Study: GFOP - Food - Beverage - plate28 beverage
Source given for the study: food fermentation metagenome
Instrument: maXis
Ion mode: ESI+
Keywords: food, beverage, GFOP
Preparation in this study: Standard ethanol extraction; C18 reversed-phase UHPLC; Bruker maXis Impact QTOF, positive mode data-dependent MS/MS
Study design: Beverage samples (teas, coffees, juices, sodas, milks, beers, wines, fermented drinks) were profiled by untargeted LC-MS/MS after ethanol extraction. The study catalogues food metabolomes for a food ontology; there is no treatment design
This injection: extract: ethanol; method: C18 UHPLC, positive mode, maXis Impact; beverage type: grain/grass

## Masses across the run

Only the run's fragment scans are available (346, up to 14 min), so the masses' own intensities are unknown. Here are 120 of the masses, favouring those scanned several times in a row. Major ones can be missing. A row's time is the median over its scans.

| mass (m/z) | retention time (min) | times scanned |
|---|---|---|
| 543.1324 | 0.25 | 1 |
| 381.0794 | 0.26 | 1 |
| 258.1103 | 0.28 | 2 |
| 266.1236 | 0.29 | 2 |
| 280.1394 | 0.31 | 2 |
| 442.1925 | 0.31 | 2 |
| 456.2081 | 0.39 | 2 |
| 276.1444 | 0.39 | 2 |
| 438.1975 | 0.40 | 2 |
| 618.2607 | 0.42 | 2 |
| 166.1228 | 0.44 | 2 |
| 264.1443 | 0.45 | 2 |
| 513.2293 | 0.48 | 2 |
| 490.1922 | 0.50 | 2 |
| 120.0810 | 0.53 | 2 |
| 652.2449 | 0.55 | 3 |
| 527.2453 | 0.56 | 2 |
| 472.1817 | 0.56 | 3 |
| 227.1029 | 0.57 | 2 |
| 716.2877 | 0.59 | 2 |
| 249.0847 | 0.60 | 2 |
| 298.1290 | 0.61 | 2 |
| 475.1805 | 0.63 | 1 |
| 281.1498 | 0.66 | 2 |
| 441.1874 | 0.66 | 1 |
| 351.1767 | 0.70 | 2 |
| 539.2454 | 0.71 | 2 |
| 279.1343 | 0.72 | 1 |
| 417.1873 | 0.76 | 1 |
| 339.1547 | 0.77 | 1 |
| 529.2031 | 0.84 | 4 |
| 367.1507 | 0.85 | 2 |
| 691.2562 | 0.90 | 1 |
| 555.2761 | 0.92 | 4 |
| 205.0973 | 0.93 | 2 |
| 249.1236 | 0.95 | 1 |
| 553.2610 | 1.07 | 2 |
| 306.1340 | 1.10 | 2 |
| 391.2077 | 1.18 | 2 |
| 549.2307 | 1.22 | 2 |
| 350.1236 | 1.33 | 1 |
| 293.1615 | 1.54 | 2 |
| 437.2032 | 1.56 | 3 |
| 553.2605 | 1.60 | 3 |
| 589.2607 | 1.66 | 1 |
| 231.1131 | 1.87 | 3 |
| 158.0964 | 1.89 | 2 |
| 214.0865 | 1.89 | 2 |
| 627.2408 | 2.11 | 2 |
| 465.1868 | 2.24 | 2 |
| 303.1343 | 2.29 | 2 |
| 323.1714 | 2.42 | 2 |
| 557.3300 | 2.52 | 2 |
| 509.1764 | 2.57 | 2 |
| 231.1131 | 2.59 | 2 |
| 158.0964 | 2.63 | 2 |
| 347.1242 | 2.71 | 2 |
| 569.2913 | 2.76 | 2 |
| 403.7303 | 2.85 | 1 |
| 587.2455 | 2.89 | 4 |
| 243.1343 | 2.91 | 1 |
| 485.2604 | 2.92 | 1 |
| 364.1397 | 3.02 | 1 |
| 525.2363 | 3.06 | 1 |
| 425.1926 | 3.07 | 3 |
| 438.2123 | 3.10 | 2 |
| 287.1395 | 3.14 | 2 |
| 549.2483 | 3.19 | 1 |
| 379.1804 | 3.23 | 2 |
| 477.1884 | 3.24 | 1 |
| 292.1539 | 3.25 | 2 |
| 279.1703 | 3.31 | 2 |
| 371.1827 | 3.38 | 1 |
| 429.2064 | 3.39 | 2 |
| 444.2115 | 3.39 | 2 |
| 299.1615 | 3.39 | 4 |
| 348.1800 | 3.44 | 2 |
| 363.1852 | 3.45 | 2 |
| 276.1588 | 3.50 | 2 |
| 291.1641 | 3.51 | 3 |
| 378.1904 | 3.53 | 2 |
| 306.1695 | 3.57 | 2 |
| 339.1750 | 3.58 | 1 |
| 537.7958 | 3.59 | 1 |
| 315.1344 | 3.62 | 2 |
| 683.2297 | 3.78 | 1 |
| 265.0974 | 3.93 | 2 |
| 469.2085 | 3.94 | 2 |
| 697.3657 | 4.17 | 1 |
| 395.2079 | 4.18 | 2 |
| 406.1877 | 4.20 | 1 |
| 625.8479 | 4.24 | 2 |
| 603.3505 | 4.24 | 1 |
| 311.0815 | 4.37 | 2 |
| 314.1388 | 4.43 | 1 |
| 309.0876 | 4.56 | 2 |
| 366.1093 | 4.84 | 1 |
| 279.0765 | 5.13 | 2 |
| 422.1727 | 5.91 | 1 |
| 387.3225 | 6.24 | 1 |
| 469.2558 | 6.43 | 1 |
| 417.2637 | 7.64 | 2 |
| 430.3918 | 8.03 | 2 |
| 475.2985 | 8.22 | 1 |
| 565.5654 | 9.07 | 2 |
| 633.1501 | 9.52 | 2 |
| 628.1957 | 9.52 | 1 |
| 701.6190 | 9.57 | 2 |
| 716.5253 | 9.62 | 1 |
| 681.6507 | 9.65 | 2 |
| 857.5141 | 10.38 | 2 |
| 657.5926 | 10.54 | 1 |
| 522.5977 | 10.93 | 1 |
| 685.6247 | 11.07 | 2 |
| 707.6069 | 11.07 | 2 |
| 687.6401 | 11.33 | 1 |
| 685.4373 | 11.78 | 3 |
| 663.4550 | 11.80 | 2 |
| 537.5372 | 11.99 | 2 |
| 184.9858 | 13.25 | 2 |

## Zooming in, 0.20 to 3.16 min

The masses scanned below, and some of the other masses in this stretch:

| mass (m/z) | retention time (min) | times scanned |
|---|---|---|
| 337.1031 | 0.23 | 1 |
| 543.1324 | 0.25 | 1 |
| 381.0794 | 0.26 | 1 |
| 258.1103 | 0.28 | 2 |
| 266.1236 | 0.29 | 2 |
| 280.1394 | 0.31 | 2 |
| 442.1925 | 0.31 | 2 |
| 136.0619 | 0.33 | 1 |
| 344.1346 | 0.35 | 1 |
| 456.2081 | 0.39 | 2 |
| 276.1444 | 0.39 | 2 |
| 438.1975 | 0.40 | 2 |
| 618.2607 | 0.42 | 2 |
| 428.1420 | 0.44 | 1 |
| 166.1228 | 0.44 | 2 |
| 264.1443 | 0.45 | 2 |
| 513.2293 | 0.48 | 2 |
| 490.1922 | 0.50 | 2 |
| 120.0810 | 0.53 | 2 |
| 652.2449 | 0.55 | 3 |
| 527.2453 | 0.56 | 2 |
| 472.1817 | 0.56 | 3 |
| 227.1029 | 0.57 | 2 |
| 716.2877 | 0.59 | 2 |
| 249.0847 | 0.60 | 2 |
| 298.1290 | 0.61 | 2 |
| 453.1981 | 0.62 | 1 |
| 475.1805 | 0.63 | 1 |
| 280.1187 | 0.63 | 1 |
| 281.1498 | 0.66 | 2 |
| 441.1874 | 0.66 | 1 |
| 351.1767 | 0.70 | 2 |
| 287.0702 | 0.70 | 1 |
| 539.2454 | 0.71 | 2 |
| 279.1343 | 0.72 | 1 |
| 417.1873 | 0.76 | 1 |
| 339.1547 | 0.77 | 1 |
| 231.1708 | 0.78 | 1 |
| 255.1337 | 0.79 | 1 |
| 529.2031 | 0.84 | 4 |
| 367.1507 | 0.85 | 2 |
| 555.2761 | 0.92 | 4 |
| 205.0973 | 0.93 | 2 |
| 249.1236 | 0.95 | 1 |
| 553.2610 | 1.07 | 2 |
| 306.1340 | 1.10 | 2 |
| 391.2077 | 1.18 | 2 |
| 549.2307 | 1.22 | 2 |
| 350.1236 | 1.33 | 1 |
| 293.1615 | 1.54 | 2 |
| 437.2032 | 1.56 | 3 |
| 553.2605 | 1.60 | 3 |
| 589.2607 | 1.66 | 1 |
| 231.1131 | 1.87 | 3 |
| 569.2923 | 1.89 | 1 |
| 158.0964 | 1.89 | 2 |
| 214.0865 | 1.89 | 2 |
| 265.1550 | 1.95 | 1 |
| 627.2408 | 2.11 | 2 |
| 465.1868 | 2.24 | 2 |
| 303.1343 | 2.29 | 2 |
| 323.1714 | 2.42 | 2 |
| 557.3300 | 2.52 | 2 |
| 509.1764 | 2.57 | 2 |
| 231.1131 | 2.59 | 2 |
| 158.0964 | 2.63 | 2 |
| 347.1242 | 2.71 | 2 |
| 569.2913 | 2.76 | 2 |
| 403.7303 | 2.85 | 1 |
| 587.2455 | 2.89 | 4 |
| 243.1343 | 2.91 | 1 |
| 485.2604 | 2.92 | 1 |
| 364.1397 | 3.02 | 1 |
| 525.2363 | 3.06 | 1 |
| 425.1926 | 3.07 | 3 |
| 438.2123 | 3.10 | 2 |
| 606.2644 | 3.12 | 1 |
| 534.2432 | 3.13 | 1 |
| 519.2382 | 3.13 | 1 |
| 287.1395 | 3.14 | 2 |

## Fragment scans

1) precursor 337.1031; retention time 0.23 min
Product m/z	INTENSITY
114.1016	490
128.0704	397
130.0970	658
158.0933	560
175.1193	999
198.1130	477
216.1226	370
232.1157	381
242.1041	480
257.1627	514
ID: Fragments with one fitting formula: 128.0704 C6H10NO2+.

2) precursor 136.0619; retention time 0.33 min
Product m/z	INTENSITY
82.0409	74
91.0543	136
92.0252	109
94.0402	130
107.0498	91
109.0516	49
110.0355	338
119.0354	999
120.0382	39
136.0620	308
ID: Tentative composition C5H6N5+. The call may need more than this one scan. Estimated probability 0.83.
Peak assignments: m/z 82.0409 C3H4N3+ loss of C2H2N2; m/z 92.0252 C4H2N3+ loss of CH4N2; m/z 94.0402 C4H4N3+ loss of CH2N2; m/z 109.0516 C4H5N4+ loss of HCN; m/z 119.0354 C5H3N4+ loss of NH3; m/z 136.0620 C5H6N5+ (precursor)

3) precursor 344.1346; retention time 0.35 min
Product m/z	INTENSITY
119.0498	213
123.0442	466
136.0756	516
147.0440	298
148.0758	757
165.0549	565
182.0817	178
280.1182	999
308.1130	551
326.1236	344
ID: Likely N-Fructosyl tyrosine, O=C(O)C(Cc1ccc(O)cc1)NCC1(O)OC(CO)C(O)C1O or a close isomer (C15H21NO8, [M+H]+). Estimated probability 0.81. Class: Carboxylic acids and derivatives.
Candidates for C15H21NO8 [M+H]+, with the chance of each: 0.16 N-(1-deoxy-fructopyranos-1-yl)-tyrosine betaine, O=C(O)C(Cc1ccc(O)cc1)NCC1(O)OCC(O)C(O)C1O; 0.16 N-Fructosyl tyrosine, O=C(O)C(Cc1ccc(O)cc1)NCC1(O)OC(CO)C(O)C1O; 0.04 O=C(O)C(Cc1ccc(O)cc1)NCC(=O)C(O)C(O)C(O)CO; 0.64 none of these
Peak assignments: m/z 119.0498 C8H7O+; m/z 123.0442 C7H7O2+; m/z 136.0756 C8H10NO+; m/z 147.0440 C9H7O2+; m/z 148.0758 C9H10NO+; m/z 165.0549 C9H9O3+; m/z 182.0817 C9H12NO3+; m/z 280.1182 C14H18NO5+ loss of CH2O2 + H2O; m/z 308.1130 C15H18NO6+ loss of 2 H2O; m/z 326.1236 C15H20NO7+ loss of H2O

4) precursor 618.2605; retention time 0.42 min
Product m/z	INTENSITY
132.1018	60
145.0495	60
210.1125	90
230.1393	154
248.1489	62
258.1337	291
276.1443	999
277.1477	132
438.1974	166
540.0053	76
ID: Ion C24H44NO17+, likely [M+H]+ of C24H43NO17; structure open. Estimated probability 0.85.
Peak assignments: m/z 132.1018 C6H14NO2+; m/z 145.0495 C6H9O4+; m/z 210.1125 C11H16NO3+; m/z 230.1393 C11H20NO4+; m/z 248.1489 C11H22NO5+; m/z 258.1337 C12H20NO5+; m/z 276.1443 C12H22NO6+; m/z 438.1974 C18H32NO11+

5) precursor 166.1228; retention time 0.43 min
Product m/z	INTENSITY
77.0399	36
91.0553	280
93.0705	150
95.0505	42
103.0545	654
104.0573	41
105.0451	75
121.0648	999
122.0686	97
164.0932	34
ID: Ion formula C10H16NO+; adduct and structure open. A better scan would help confirm this. Estimated probability 0.98.
Peak assignments: m/z 91.0553 C7H7+ loss of C3H9NO; m/z 93.0705 C7H9+ loss of C3H7NO; m/z 103.0545 C8H7+; m/z 121.0648 C8H9O+ loss of C2H7N

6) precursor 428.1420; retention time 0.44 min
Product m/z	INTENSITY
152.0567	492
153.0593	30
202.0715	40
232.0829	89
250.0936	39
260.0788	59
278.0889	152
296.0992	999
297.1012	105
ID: Ion C16H22N5O9+, likely [M+H]+ of C16H21N5O9; structure open. Estimated probability 0.84. Class: Purine nucleosides.
Peak assignments: m/z 152.0567 C5H6N5O+; m/z 232.0829 C10H10N5O2+; m/z 260.0788 C11H10N5O3+; m/z 278.0889 C11H12N5O4+; m/z 296.0992 C11H14N5O5+

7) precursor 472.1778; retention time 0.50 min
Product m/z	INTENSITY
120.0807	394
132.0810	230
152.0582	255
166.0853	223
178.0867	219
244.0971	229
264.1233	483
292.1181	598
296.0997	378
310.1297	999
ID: Fragments with one fitting formula: 132.0810 C9H10N+, 120.0807 C8H10N+. Possible markers: 120.0807 (phenylalanine immonium).

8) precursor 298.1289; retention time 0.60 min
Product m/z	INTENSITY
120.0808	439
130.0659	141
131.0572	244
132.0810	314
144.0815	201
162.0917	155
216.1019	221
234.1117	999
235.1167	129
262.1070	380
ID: Ion C14H20NO6+, likely [M+H]+ of C14H19NO6; structure open. Estimated probability 0.99. Class: Carboxylic acids and derivatives.
Candidates for C14H19NO6 [M+H]+, with the chance of each: 0.28 O=C(O)C(Cc1ccccc1)NCC1(O)OCC(O)C1O; 0.05 O=CC(NC(Cc1ccccc1)C(=O)O)C(O)C(O)CO (in silico); 0.03 O=C(O)C(Cc1ccccc1)N=CC(O)C(O)C(O)CO (in silico); 0.64 none of these
Peak assignments: m/z 120.0808 C8H10N+; m/z 130.0659 C9H8N+; m/z 132.0810 C9H10N+; m/z 144.0815 C10H10N+; m/z 162.0917 C10H12NO+; m/z 216.1019 C13H14NO2+; m/z 262.1070 C14H16NO4+ loss of 2 H2O

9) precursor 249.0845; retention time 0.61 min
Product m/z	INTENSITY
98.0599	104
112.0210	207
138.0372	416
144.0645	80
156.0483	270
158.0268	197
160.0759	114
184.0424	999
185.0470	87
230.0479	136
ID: Ion formula C10H14N2NaO4+; adduct and structure open. This ion alone may not settle the call. Some main peaks are unassigned, so the spectrum may be mixed.

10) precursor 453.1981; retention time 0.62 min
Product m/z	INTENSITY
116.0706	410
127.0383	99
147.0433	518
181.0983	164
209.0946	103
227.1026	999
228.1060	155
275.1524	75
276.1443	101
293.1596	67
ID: Tentative composition C20H29N4O8+. Estimated probability 0.81.
Peak assignments: m/z 116.0706 C5H10NO2+; m/z 127.0383 C6H7O3+; m/z 147.0433 C9H7O2+; m/z 181.0983 C9H13N2O2+; m/z 209.0946 C13H11N3+•; m/z 227.1026 C10H15N2O4+; m/z 276.1443 C12H22NO6+; m/z 293.1596 C13H25O7+

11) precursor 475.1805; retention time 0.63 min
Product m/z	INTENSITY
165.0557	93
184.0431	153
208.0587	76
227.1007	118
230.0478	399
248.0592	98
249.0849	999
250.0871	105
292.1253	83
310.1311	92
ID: Tentative composition C20H28N4NaO8+. This ion alone may not settle the call. Estimated probability 0.79.
Peak assignments: m/z 165.0557 C9H9O3+; m/z 208.0587 C8H11NNaO4+; m/z 227.1007 C8H16N2NaO4+; m/z 249.0849 C10H14N2NaO4+

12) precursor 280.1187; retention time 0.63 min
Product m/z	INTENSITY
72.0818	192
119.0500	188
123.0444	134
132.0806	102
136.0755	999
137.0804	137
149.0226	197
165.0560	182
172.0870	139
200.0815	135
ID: Ion C14H18NO5+, likely [M+H]+ of C14H17NO5; structure open. Estimated probability 0.80. Class: Carboxylic acids and derivatives.
Peak assignments: m/z 72.0818 C4H10N+; m/z 119.0500 C8H7O+; m/z 123.0444 C7H7O2+; m/z 132.0806 C9H10N+; m/z 136.0755 C8H10NO+; m/z 149.0226 C8H5O3+

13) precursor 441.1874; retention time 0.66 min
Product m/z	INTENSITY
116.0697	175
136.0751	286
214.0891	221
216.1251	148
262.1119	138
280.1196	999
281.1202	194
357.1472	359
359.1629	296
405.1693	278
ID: Unassigned.

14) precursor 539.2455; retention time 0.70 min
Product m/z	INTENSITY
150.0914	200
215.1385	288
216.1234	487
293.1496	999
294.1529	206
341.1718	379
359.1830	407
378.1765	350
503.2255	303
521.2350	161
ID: Ion C22H39N2O13+, likely [M+H]+ of C22H38N2O13; structure open. Estimated probability 0.89.
Peak assignments: m/z 150.0914 C9H12NO+; m/z 215.1385 C10H19N2O3+; m/z 216.1234 C10H18NO4+; m/z 293.1496 C15H21N2O4+; m/z 341.1718 C16H25N2O6+; m/z 359.1830 C16H27N2O7+; m/z 378.1765 C16H28NO9+; m/z 503.2255 C22H35N2O11+ loss of 2 H2O; m/z 521.2350 C22H37N2O12+ loss of H2O

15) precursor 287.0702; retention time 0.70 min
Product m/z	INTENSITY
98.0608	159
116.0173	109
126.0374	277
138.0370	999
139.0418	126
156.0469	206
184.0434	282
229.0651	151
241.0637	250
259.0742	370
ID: Tentative composition C11H15N2O5S+. Estimated probability 0.71.
Peak assignments: m/z 98.0608 C5H8NO+; m/z 116.0173 C4H6NOS+; m/z 126.0374 C6H8NS+; m/z 138.0370 C7H8NS+; m/z 184.0434 C8H10NO2S+; m/z 229.0651 C9H13N2O3S+ loss of C2H2O2; m/z 241.0637 C10H13N2O3S+ loss of CH2O2; m/z 259.0742 C10H15N2O4S+ loss of CO

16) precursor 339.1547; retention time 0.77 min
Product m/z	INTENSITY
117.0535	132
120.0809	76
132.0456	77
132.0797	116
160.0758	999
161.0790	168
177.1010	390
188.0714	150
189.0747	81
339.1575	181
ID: Mass differences fit C6H10O5 to 177.1010. Fragments with one fitting formula: 120.0809 C8H10N+.

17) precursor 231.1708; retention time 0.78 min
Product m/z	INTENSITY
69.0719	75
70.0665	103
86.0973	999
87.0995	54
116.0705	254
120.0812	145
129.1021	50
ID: [M+H]+ of C11H22N2O3; a weak lead is H-Ile-Val-OH, CCC(C)C(N)C(=O)NC(C(=O)O)C(C)C or something close to it. Estimated probability 0.58. Class: Carboxylic acids and derivatives.
Candidates for C11H22N2O3 [M+H]+, with the chance of each: 0.11 H-Ile-Val-OH, CCC(C)C(N)C(=O)NC(C(=O)O)C(C)C; 0.09 Leucylvaline, CC(C)CC(N)C(=O)NC(C(=O)O)C(C)C; 0.80 none of these
Peak assignments: m/z 86.0973 C5H12N+; m/z 116.0705 C5H10NO2+; m/z 120.0812 C8H10N+; m/z 129.1021 C6H13N2O+

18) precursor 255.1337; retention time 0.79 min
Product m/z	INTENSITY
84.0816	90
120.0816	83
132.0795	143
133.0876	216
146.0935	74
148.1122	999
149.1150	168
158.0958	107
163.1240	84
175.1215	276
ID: Fragments with one fitting formula: 148.1122 C10H14N+.

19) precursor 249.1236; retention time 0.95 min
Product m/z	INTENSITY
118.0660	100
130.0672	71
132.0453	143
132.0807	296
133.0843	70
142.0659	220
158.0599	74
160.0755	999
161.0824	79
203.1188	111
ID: Ion C13H17N2O3+, likely [M+H]+ of C13H16N2O3; structure open. Estimated probability 0.88. Class: Indoles and derivatives.
Candidates for C13H16N2O3 [M+H]+, with the chance of each: 0.13 CC(NCCc1c[nH]c2ccc(O)cc12)C(=O)O; 0.07 CC(O)C(=O)NCCc1c[nH]c2ccc(O)cc12 (in silico); 0.80 none of these
Peak assignments: m/z 118.0660 C8H8N+; m/z 132.0453 C8H6NO+; m/z 132.0807 C9H10N+; m/z 142.0659 C10H8N+; m/z 158.0599 C10H8NO+ loss of C3H9NO2; m/z 160.0755 C10H10NO+ loss of C3H7NO2; m/z 203.1188 C12H15N2O+ loss of CH2O2

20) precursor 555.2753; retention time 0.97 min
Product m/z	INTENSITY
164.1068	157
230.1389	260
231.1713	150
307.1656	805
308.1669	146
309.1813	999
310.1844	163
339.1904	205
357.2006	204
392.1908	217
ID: Fragments with one fitting formula: 164.1068 C10H14NO+.

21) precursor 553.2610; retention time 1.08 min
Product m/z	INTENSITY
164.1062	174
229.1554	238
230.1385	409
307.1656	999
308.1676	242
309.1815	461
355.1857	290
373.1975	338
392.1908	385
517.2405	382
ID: Tentative composition C23H41N2O13+. Estimated probability 0.52.
Peak assignments: m/z 229.1554 C11H21N2O3+; m/z 230.1385 C11H20NO4+; m/z 309.1815 C16H25N2O4+; m/z 355.1857 C17H27N2O6+; m/z 373.1975 C17H29N2O7+; m/z 392.1908 C17H30NO9+; m/z 517.2405 C23H37N2O11+ loss of 2 H2O

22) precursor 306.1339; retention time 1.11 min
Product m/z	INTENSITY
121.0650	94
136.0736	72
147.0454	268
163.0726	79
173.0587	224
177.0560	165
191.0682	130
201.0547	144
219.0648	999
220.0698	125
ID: Candidate ion formulas, none certain: C16H20NO5+, score 0.61. Assuming C16H20NO5+: assigned ions: 219.0648 C12H11O4+, 201.0547 C12H9O3+, 121.0650 C8H9O+.

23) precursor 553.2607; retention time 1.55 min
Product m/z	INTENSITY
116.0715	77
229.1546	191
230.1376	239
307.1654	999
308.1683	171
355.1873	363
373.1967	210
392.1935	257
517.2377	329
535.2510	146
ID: Tentative composition C23H41N2O13+. Estimated probability 0.52.
Peak assignments: m/z 116.0715 C5H10NO2+; m/z 229.1546 C11H21N2O3+; m/z 355.1873 C17H27N2O6+; m/z 373.1967 C17H29N2O7+; m/z 392.1935 C20H28N2O6+•; m/z 517.2377 C23H37N2O11+ loss of 2 H2O; m/z 535.2510 C23H39N2O12+ loss of H2O

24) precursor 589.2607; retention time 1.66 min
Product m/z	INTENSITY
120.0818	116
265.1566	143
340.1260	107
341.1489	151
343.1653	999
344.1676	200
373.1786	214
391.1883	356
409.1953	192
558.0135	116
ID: Tentative composition C26H41N2O13+.

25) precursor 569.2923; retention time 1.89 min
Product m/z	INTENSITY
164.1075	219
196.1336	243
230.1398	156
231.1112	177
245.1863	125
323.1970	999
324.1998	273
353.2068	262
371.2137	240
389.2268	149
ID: Mass differences fit C12H20O10 to 245.1863. Fragments with one fitting formula: 164.1075 C10H14NO+.

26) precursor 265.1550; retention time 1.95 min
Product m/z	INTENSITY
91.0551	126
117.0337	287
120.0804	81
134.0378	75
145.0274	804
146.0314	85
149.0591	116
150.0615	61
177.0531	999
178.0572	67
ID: Tentative composition C14H21N2O3+. The call may need more than this one scan.

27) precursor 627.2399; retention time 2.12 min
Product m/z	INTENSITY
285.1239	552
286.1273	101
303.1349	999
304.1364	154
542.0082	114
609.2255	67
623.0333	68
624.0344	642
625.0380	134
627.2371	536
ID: Tentative composition C28H39N2O14+. Estimated probability 0.80.
Peak assignments: m/z 285.1239 C16H17N2O3+; m/z 303.1349 C16H19N2O4+; m/z 627.2371 C28H39N2O14+ (precursor)

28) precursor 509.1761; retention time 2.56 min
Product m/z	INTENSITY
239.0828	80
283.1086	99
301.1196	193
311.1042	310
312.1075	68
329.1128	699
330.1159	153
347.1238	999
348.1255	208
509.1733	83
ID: Mass differences fit C6H10O5 to 347.1238, C6H12O6 to 329.1128.

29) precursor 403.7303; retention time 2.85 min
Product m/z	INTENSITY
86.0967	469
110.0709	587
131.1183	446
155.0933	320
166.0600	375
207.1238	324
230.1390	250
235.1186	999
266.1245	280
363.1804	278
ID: Fragments with one fitting formula: 131.1183 C6H15N2O+, 110.0709 C5H8N3+, 86.0967 C5H12N+. Possible markers: 110.0709 (histidine immonium), 86.0967 (leucine or isoleucine immonium).

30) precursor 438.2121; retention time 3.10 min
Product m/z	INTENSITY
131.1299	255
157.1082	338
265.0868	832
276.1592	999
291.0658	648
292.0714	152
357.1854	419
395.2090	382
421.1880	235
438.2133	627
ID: Mass differences fit C6H10O5 to 276.1592. Fragments with one fitting formula: 157.1082 C6H13N4O+, 131.1299 C5H15N4+.

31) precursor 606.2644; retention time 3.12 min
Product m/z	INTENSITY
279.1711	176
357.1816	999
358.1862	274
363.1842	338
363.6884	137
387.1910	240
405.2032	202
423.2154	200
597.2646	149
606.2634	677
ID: No annotation.

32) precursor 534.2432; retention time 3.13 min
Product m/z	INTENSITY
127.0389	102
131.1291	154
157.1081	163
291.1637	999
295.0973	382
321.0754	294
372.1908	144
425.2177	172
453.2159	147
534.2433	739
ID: Mass differences fit C6H10O5 to 372.1908. Fragments with one fitting formula: 157.1081 C6H13N4O+, 131.1291 C5H15N4+, 127.0389 C6H7O3+.

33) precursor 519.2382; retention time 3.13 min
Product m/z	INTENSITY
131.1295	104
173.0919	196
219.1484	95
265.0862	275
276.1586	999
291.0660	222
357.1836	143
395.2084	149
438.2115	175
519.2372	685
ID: Fragments with one fitting formula: 173.0919 C7H13N2O3+, 131.1295 C5H15N4+.

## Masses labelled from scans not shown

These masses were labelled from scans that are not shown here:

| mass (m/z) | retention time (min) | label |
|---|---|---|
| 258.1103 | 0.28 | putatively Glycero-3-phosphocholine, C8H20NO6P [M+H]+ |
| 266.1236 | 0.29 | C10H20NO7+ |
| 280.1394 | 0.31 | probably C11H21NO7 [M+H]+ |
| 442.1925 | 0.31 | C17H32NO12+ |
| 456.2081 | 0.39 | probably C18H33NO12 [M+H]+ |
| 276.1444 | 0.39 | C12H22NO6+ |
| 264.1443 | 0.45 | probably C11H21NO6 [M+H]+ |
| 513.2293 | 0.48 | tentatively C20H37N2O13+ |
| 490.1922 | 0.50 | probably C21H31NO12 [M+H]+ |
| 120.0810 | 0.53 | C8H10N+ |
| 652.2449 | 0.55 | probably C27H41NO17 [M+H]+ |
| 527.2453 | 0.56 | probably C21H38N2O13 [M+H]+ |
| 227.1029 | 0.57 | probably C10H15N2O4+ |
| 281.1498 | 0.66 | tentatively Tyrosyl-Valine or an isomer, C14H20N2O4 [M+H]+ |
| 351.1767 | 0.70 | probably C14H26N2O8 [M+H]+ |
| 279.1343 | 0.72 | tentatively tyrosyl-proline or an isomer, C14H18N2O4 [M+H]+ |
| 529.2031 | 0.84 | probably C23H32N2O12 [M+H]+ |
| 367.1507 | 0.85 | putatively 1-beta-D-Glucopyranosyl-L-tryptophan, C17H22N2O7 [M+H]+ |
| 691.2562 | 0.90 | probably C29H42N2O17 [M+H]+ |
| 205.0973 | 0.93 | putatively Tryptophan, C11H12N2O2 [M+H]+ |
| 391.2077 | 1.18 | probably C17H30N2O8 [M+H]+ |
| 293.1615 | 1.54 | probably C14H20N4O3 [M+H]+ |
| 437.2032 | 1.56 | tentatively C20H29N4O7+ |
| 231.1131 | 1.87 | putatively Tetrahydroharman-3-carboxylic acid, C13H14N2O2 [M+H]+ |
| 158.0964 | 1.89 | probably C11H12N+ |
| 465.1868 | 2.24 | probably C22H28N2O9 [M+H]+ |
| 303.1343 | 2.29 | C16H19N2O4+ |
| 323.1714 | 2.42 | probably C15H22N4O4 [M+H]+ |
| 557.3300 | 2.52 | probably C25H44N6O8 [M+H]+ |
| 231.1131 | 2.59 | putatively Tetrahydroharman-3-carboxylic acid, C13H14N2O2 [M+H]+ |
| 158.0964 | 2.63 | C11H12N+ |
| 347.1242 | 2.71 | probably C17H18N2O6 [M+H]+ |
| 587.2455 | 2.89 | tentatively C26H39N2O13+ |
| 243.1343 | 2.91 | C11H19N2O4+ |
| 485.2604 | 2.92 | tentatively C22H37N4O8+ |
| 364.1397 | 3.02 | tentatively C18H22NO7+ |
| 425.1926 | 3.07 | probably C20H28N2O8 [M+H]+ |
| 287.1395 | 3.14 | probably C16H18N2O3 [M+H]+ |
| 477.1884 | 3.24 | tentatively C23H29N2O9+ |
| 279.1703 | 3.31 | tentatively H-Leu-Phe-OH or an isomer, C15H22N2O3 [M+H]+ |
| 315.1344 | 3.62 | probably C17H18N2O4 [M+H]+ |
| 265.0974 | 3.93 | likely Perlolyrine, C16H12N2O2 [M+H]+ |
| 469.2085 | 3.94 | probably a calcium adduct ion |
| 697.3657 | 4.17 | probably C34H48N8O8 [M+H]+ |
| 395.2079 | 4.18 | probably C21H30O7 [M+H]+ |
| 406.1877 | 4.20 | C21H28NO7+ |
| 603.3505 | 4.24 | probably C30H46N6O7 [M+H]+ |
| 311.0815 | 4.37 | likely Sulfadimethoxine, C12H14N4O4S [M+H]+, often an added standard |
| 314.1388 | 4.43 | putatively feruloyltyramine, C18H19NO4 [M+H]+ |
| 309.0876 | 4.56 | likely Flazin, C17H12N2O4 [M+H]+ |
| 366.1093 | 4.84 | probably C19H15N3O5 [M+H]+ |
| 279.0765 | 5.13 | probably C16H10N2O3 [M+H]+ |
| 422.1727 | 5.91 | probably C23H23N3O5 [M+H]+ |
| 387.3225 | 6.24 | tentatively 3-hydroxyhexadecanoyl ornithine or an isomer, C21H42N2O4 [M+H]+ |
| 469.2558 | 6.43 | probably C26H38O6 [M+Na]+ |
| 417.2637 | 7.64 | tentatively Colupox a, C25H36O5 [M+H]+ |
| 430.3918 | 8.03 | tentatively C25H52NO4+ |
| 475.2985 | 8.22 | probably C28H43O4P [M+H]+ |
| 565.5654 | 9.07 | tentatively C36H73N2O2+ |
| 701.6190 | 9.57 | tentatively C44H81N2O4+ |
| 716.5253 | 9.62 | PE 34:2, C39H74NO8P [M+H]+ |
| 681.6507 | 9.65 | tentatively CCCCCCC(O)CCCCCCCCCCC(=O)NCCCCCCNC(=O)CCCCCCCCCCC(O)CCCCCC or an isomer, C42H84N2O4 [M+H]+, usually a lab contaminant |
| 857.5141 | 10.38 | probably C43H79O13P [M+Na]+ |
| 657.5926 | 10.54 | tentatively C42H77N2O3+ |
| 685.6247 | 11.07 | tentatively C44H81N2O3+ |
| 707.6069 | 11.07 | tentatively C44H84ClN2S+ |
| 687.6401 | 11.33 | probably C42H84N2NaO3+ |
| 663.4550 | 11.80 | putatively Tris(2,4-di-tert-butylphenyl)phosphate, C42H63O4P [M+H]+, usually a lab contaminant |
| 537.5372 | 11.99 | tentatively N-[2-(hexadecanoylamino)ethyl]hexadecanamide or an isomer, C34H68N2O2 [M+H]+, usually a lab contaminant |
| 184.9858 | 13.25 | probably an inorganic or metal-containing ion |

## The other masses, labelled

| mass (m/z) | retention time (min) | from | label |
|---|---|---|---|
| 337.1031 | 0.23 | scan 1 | unknown |
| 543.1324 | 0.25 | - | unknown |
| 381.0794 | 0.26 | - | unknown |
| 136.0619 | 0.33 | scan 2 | tentatively C5H6N5+ |
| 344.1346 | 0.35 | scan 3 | likely N-Fructosyl tyrosine or an isomer, C15H21NO8 [M+H]+ |
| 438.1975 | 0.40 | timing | probably [M+H-H2O]+ of the molecule that gives 456.2081 (C18H33NO12) |
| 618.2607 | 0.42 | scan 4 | probably C24H43NO17 [M+H]+ |
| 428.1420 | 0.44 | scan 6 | probably C16H21N5O9 [M+H]+ |
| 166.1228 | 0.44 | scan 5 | probably C10H16NO+ |
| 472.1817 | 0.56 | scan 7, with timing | probably [M+H-H2O]+ of the molecule that gives 490.1922 (C21H31NO12) |
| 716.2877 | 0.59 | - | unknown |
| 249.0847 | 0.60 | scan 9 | probably C10H14N2NaO4+ (the spectrum may be mixed) |
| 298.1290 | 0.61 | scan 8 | probably C14H19NO6 [M+H]+ |
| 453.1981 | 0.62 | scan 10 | tentatively C20H29N4O8+ |
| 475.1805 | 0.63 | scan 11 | tentatively C20H28N4NaO8+ |
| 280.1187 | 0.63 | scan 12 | probably C14H17NO5 [M+H]+ |
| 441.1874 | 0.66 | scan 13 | unknown |
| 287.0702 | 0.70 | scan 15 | tentatively C11H15N2O5S+ |
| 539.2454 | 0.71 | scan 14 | probably C22H38N2O13 [M+H]+ |
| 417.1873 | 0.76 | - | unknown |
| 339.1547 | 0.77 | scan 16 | unknown |
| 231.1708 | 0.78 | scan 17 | tentatively H-Ile-Val-OH or an isomer, C11H22N2O3 [M+H]+ |
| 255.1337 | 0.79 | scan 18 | unknown |
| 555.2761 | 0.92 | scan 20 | unknown |
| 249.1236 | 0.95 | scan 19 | probably C13H16N2O3 [M+H]+ |
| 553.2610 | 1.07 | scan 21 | tentatively C23H41N2O13+ |
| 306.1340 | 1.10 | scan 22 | unknown |
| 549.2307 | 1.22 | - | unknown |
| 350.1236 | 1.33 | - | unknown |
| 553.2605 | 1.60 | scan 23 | tentatively C23H41N2O13+ |
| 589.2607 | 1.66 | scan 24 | tentatively C26H41N2O13+ |
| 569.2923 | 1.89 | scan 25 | unknown |
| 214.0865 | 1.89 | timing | probably [M+H-NH3]+ of the molecule that gives 231.1131 (putatively Tetrahydroharman-3-carboxylic acid) |
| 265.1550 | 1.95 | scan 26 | tentatively C14H21N2O3+ |
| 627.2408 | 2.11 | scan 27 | tentatively C28H39N2O14+ |
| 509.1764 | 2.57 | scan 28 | unknown |
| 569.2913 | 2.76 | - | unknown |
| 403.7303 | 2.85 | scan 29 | unknown |
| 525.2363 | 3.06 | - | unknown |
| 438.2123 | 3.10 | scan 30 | unknown |
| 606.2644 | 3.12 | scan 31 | unknown |
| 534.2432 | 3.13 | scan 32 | unknown |
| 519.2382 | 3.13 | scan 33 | unknown |
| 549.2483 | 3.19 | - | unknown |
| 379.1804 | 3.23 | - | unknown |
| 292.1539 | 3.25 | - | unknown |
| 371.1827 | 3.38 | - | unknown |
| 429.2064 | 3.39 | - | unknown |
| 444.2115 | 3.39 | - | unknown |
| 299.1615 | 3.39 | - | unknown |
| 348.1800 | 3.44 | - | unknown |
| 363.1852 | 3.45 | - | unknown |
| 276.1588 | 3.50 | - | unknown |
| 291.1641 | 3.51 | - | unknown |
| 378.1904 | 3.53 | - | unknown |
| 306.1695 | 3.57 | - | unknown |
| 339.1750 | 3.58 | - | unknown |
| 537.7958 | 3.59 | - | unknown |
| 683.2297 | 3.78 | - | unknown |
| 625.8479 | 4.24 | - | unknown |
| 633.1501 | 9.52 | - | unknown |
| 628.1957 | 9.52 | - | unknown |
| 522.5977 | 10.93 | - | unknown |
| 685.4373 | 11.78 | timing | probably [M+Na]+ of the molecule that gives 663.4550 (putatively Tris(2,4-di-tert-butylphenyl)phosphate), usually a lab contaminant |

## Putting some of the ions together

- At 0.39 min, 2 masses probably come from one molecule, C18H33NO12: 456.2081 [M+H]+ and 438.1975 [M+H-H2O]+.
- At 0.50 min, 2 masses probably come from one molecule, C21H31NO12: 490.1922 [M+H]+ and 472.1817 [M+H-H2O]+.
- At 1.87 min, 2 masses probably come from one molecule, putatively Tetrahydroharman-3-carboxylic acid (C13H14N2O2): 231.1131 [M+H]+ and 214.0865 [M+H-NH3]+.
- At 11.80 min, 2 masses probably come from one molecule, putatively Tris(2,4-di-tert-butylphenyl)phosphate (C42H63O4P), usually a lab contaminant: 663.4550 [M+H]+ and 685.4373 [M+Na]+.